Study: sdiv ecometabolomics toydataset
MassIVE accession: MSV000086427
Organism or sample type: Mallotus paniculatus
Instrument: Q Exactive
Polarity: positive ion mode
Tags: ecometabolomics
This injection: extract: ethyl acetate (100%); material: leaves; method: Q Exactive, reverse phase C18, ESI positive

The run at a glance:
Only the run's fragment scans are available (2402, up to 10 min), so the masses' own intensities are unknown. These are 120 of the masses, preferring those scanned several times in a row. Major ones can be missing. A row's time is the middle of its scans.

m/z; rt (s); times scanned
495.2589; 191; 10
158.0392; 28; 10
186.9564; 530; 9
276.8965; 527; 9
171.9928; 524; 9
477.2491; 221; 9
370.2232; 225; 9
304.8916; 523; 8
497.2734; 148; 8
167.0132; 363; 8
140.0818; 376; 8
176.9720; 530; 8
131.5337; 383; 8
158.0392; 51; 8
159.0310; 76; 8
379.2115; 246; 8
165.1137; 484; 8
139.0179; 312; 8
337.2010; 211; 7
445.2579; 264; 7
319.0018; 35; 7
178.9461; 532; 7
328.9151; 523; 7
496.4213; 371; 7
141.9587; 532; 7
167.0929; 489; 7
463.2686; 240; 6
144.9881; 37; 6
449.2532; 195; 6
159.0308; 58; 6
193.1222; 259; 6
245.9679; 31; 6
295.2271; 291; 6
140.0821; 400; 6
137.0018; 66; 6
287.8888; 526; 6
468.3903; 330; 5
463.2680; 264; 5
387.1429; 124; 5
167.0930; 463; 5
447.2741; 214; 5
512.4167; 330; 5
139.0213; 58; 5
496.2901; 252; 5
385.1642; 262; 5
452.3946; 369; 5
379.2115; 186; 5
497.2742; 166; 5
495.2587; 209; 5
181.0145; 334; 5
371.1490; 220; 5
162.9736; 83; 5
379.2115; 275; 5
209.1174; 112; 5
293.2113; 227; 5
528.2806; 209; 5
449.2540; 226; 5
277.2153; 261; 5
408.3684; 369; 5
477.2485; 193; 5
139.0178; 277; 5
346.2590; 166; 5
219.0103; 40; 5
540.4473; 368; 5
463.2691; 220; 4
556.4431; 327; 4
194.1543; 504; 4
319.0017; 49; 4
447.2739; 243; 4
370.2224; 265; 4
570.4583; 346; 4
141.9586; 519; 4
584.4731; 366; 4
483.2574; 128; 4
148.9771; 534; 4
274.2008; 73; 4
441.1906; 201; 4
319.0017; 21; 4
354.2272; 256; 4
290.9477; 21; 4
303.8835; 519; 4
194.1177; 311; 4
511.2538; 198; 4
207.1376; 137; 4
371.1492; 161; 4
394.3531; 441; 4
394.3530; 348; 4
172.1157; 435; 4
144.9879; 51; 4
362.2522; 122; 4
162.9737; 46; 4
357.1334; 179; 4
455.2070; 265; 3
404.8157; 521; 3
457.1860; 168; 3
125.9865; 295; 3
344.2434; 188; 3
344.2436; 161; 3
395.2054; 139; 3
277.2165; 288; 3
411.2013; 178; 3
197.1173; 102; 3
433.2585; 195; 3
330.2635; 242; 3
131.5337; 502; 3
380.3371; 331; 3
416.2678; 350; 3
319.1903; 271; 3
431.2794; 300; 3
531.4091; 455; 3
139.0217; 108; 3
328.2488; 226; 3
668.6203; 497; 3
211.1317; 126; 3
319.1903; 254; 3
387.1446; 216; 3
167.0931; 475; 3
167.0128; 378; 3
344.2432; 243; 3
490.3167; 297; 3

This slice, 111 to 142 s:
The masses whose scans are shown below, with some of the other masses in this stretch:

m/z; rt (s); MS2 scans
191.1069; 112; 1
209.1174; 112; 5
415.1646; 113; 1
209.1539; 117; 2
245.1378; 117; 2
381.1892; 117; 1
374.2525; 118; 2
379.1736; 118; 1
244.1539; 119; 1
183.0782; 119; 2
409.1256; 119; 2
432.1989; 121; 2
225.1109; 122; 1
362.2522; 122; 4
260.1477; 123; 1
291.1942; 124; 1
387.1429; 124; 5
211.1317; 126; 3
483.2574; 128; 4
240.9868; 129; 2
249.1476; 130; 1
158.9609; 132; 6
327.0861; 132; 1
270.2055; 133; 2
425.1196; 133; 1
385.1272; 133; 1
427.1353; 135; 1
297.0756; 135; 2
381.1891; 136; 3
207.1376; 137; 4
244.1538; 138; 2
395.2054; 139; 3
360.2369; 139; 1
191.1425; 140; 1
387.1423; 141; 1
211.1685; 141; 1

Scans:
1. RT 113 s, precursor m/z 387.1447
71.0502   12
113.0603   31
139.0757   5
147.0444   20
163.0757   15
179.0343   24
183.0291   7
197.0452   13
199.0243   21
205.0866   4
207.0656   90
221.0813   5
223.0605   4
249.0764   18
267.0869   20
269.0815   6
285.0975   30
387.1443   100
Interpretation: Ion C21H23O7+, likely [M+H]+ of C21H22O7; structure open. (p = 0.74).
Assigned peaks: 71.0502 C4H7O+; 113.0603 C6H9O2+; 139.0757 C8H11O2+; 147.0444 C9H7O2+; 163.0757 C10H11O2+; 179.0343 C9H7O4+; 183.0291 C8H7O5+; 197.0452 C9H9O5+; 199.0243 C8H7O6+; 205.0866 C12H13O3+; 207.0656 C11H11O4+; 221.0813 C12H13O4+; 223.0605 C11H11O5+; 249.0764 C13H13O5+; 267.0869 C13H15O6+; 269.0815 C16H13O4+; 285.0975 C13H17O7+; 387.1443 C21H23O7+ precursor

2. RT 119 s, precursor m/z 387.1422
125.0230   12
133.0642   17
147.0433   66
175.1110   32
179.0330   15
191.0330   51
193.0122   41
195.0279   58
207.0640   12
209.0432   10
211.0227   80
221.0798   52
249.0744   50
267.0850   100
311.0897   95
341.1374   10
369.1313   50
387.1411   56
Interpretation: Losses from the precursor: H2O to 369.1313, CH2O2 to 341.1374. No formula scored well. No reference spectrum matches.

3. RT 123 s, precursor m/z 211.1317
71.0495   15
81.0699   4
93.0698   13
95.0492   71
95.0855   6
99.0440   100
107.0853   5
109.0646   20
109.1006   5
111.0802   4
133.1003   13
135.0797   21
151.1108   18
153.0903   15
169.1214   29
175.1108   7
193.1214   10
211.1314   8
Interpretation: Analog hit: 4-[(1S,2R,4S)-1,2,4-trihydroxy-2,6,6-trimethylcyclohexyl]but-3-en-2-one | CC(=O)C=CC1(O)C(C)(C)CC(O)CC1(C)O | [M+H-H2O]+ | delta -14.0157 | -CH2. 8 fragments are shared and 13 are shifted. Ion formula C12H19O3+. The scaffold is a hypothesis.
Assigned peaks: 71.0495 C4H7O+; 81.0699 C6H9+; 93.0698 C7H9+; 95.0492 C6H7O+; 95.0855 C7H11+; 99.0440 C5H7O2+; 107.0853 C8H11+; 109.0646 C7H9O+; 109.1006 C8H13+; 211.1314 C12H19O3+ precursor

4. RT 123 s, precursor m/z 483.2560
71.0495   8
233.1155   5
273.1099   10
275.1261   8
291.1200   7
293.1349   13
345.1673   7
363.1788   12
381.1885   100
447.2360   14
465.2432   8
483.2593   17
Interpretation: Losses from the precursor: 2 H2O to 447.2360. No formula scored well. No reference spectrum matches.

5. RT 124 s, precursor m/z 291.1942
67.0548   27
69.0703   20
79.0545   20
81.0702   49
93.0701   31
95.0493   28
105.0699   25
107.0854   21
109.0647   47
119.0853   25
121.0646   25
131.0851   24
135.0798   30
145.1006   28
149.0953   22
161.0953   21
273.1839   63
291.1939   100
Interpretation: Losses from the precursor: H2O to 273.1839. Fragments with one fitting formula: 131.0851 C10H11+, 119.0853 C9H11+, 107.0854 C8H11+, 105.0699 C8H9+, 93.0701 C7H9+, 81.0702 C6H9+, 79.0545 C6H7+, 69.0703 C5H9+, 67.0548 C5H7+. No formula scored well. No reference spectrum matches.

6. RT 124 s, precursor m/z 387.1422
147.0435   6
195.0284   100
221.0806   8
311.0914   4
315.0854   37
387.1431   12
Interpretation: Ion C21H23O7+, likely [M+H]+ of C21H22O7; structure open. (p = 0.74).
Assigned peaks: 147.0435 C9H7O2+; 195.0284 C9H7O5+; 221.0806 C12H13O4+; 311.0914 C18H15O5+; 315.0854 C17H15O6+; 387.1431 C21H23O7+ precursor

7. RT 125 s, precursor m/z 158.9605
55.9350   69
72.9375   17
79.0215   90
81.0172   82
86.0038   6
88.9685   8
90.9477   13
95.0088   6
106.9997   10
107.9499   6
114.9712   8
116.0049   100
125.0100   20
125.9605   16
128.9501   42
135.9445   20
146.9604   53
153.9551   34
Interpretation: Likely inorganic or metal-containing ion. (p = 0.80)

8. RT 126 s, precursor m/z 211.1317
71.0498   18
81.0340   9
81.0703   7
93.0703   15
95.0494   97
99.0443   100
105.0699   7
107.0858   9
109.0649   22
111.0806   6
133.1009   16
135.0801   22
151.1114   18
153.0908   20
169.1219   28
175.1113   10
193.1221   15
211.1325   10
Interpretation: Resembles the [M+H-H2O]+ spectrum of Dihydrojasmonic Acid (CCCCCC1C(=O)CCC1CC(=O)O, m/z 195.1380); the precursor differs by +O. 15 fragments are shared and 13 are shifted. That gives C12H19O3+. The link is tentative.
Assigned peaks: 71.0498 C4H7O+; 81.0340 C5H5O+; 81.0703 C6H9+; 93.0703 C7H9+; 95.0494 C6H7O+; 99.0443 C5H7O2+; 105.0699 C8H9+; 107.0858 C8H11+; 109.0649 C7H9O+; 111.0806 C7H11O+; 133.1009 C10H13+; 135.0801 C9H11O+; 151.1114 C10H15O+; 153.0908 C9H13O2+; 169.1219 C10H17O2+; 175.1113 C12H15O+; 193.1221 C12H17O2+; 211.1325 C12H19O3+ precursor

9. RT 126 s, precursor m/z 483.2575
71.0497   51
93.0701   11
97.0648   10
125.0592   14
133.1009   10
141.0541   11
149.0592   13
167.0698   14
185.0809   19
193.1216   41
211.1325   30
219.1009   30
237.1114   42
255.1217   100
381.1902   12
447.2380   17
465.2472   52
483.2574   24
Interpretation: Losses from the precursor: H2O to 465.2472, 2 H2O to 447.2380. Formula candidates: C23H40NaO9+ 0.60. Top candidate: [M+Na]+ of C23H40O9. If C23H40NaO9+: fragment formulas: 465.2472 C23H38NaO8+, 255.1217 C11H20NaO5+, 211.1325 C12H19O3+, 193.1216 C12H17O2+, 185.0809 C9H13O4+, 167.0698 C9H11O3+, 149.0592 C9H9O2+, 141.0541 C7H9O3+, 133.1009 C10H13+, 125.0592 C7H9O2+, 97.0648 C6H9O+, 93.0701 C7H9+, 71.0497 C4H7O+. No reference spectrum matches.

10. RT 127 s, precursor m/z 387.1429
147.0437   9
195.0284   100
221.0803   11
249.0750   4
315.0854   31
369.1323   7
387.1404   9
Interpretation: Ion C21H23O7+, likely [M+H]+ of C21H22O7; structure open. (p = 0.74).
Assigned peaks: 147.0437 C9H7O2+; 195.0284 C9H7O5+; 221.0803 C12H13O4+; 249.0750 C13H13O5+; 315.0854 C17H15O6+; 369.1323 C21H21O6+; 387.1404 C21H23O7+ precursor

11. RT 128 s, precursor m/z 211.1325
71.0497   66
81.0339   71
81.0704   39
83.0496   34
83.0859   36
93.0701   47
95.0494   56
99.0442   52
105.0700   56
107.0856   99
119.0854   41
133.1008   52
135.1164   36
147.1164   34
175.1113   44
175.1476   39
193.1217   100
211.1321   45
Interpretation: Composition C12H19O3+; not identified further. (p = 0.99).
Assigned peaks: 71.0497 C4H7O+; 81.0339 C5H5O+; 81.0704 C6H9+; 83.0496 C5H7O+; 83.0859 C6H11+; 93.0701 C7H9+; 95.0494 C6H7O+; 99.0442 C5H7O2+; 105.0700 C8H9+; 107.0856 C8H11+; 119.0854 C9H11+; 133.1008 C10H13+; 135.1164 C10H15+; 147.1164 C11H15+; 175.1113 C12H15O+; 193.1217 C12H17O2+; 211.1321 C12H19O3+ precursor

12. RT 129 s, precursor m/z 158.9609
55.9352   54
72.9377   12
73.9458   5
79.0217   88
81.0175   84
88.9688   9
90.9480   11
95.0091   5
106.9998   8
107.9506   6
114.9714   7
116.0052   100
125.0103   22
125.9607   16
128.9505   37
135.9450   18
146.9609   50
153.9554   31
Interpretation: Likely inorganic or metal-containing ion. (p = 0.80)

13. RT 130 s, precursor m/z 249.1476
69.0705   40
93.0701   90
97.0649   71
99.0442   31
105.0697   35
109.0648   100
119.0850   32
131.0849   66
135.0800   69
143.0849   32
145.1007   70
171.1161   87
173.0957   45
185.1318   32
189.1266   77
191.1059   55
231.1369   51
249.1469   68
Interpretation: Losses from the precursor: H2O to 231.1369, C2H4O2 to 189.1266, CH2O2 + H2O to 185.1318. Fragments with one fitting formula: 145.1007 C11H13+, 119.0850 C9H11+, 105.0697 C8H9+, 93.0701 C7H9+, 69.0705 C5H9+. No formula scored well. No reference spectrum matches.

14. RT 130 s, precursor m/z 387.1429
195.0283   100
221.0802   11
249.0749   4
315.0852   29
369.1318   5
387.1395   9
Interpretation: Ion C21H23O7+, likely [M+H]+ of C21H22O7; structure open. (p = 0.74).
Assigned peaks: 195.0283 C9H7O5+; 221.0802 C12H13O4+; 249.0749 C13H13O5+

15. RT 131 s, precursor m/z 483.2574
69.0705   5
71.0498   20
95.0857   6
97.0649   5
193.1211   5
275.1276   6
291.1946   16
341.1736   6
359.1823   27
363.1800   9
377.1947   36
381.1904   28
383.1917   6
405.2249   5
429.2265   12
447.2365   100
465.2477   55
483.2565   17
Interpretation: Losses from the precursor: H2O to 465.2477, 2 H2O to 447.2365, 3 H2O to 429.2265. Fragments with one fitting formula: 95.0857 C7H11+, 71.0498 C4H7O+. No formula scored well. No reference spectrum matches.

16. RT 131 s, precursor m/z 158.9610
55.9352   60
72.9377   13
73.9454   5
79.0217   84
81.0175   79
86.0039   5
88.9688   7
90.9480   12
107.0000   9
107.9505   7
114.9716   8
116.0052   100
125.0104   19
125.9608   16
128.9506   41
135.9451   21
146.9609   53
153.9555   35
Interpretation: Likely inorganic or metal-containing ion. (p = 0.80)

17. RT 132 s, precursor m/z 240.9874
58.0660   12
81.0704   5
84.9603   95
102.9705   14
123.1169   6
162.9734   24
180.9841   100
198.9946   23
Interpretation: Likely inorganic or metal-containing ion. (p = 0.80)

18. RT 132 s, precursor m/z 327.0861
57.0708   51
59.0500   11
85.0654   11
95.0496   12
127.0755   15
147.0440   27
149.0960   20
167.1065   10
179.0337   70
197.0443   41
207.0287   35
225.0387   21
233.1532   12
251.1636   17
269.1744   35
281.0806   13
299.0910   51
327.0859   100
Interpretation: Composition C18H15O6+; not identified further. (p = 0.91).
Assigned peaks: 59.0500 C3H7O+; 95.0496 C6H7O+; 147.0440 C9H7O2+; 179.0337 C9H7O4+; 197.0443 C9H9O5+; 207.0287 C10H7O5+; 225.0387 C10H9O6+; 281.0806 C17H13O4+; 299.0910 C17H15O5+; 327.0859 C18H15O6+ precursor

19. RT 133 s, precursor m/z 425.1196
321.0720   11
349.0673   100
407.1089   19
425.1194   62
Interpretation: Losses from the precursor: H2O to 407.1089. Formula candidates: C18H21N2O10+ 0.75; C24H19F2O5+ 0.18. Top candidate: [M+H]+ of C18H20N2O10. If C18H21N2O10+: fragment formulas: 407.1089 C18H19N2O9+, 349.0673 C15H13N2O8+, 321.0720 C14H13N2O7+. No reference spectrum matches.

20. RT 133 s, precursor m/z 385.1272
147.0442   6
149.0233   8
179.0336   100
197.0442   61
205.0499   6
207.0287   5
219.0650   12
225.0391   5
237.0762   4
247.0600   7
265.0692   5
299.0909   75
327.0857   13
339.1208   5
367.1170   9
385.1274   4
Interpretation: Ion C21H21O7+, likely [M+H]+ of C21H20O7; structure open. (p = 0.84).
Assigned peaks: 147.0442 C9H7O2+; 149.0233 C8H5O3+; 179.0336 C9H7O4+; 197.0442 C9H9O5+; 205.0499 C11H9O4+; 207.0287 C10H7O5+; 219.0650 C12H11O4+; 225.0391 C10H9O6+; 237.0762 C12H13O5+; 247.0600 C13H11O5+; 299.0909 C17H15O5+; 327.0857 C18H15O6+; 367.1170 C21H19O6+; 385.1274 C21H21O7+ precursor

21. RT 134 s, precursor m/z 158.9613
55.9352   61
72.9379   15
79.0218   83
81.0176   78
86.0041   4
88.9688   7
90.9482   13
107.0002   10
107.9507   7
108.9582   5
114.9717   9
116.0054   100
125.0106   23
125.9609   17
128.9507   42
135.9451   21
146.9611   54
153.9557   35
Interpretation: Likely salt cluster ion. (p = 0.80)

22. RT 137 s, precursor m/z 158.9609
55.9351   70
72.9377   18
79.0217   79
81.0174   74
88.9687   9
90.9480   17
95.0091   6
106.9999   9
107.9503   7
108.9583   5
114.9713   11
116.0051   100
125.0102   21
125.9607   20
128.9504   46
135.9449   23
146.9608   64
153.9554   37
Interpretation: Likely inorganic or metal-containing ion. (p = 0.80)

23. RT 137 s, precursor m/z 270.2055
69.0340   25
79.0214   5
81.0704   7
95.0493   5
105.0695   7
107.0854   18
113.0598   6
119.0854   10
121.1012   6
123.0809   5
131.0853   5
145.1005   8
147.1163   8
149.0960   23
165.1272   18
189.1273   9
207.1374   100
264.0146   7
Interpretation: Formula candidates: C15H28NO3+ 0.64. Top candidate: [M+H]+ of C15H27NO3. If C15H28NO3+: fragment formulas: 207.1374 C13H19O2+, 189.1273 C13H17O+, 165.1272 C11H17O+, 147.1163 C11H15+, 131.0853 C10H11+, 123.0809 C8H11O+, 121.1012 C9H13+, 119.0854 C9H11+, 113.0598 C6H9O2+, 107.0854 C8H11+, 105.0695 C8H9+, 95.0493 C6H7O+, 81.0704 C6H9+, 69.0340 C4H5O+. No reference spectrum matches.

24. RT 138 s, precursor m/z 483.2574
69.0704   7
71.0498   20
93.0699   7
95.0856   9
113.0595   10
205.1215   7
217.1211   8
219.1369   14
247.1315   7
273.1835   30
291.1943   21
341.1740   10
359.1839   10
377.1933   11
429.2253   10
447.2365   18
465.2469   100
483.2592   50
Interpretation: Losses from the precursor: H2O to 465.2469, 2 H2O to 447.2365, 3 H2O to 429.2253. Formula candidates: C23H40NaO9+ 0.61. Top candidate: [M+Na]+ of C23H40O9. If C23H40NaO9+: assigned product ions: 465.2469 C23H38NaO8+, 377.1933 C19H30NaO6+, 341.1740 C21H25O4+, 291.1943 C16H28NaO3+, 273.1835 C16H26NaO2+, 247.1315 C13H20NaO3+, 219.1369 C12H20NaO2+, 217.1211 C12H18NaO2+, 205.1215 C11H18NaO2+, 113.0595 C6H9O2+, 95.0856 C7H11+, 93.0699 C7H9+, 71.0498 C4H7O+, 69.0704 C5H9+. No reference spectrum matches.

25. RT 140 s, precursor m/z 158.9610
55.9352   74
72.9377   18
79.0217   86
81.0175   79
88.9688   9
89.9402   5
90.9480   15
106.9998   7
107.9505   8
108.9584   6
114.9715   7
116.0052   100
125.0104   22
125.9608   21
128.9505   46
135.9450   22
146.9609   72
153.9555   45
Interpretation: Likely inorganic or metal-containing ion. (p = 0.80)

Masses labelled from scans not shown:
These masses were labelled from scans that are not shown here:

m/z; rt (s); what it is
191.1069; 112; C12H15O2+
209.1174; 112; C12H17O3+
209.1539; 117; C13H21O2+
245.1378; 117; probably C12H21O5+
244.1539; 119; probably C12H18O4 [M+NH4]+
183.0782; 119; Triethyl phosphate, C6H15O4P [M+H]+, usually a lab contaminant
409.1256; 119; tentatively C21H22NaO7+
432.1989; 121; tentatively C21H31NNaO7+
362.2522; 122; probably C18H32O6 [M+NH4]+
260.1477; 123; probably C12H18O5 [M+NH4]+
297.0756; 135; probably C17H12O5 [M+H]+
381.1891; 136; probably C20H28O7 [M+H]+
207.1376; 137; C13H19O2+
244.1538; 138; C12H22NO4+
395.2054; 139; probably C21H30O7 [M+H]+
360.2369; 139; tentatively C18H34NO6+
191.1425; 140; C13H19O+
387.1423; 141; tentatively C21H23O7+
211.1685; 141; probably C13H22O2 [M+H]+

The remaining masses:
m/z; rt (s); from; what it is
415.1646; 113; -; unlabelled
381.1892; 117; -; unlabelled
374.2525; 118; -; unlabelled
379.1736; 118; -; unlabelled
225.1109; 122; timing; probably [M+H-H2O]+ of the molecule that gives 260.1477 (C12H18O5)
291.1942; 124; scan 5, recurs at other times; unlabelled (perhaps background, or a peak's tail)
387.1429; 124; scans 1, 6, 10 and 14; probably C21H22O7 [M+H]+
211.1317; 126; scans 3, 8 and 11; C12H19O3+
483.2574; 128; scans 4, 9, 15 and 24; unlabelled
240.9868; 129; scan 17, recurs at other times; probably an inorganic or metal-containing ion (perhaps background, or a peak's tail)
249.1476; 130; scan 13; unlabelled
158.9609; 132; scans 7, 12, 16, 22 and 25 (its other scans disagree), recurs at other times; probably an inorganic or metal-containing ion (perhaps background, or a peak's tail)
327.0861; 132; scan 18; C18H15O6+
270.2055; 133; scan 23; unlabelled
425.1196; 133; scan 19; unlabelled
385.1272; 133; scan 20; probably C21H20O7 [M+H]+
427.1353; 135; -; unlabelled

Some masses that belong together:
- At 123 s, 2 masses probably come from one molecule, C12H18O5: 260.1477 [M+NH4]+ and 225.1109 [M+H-H2O]+.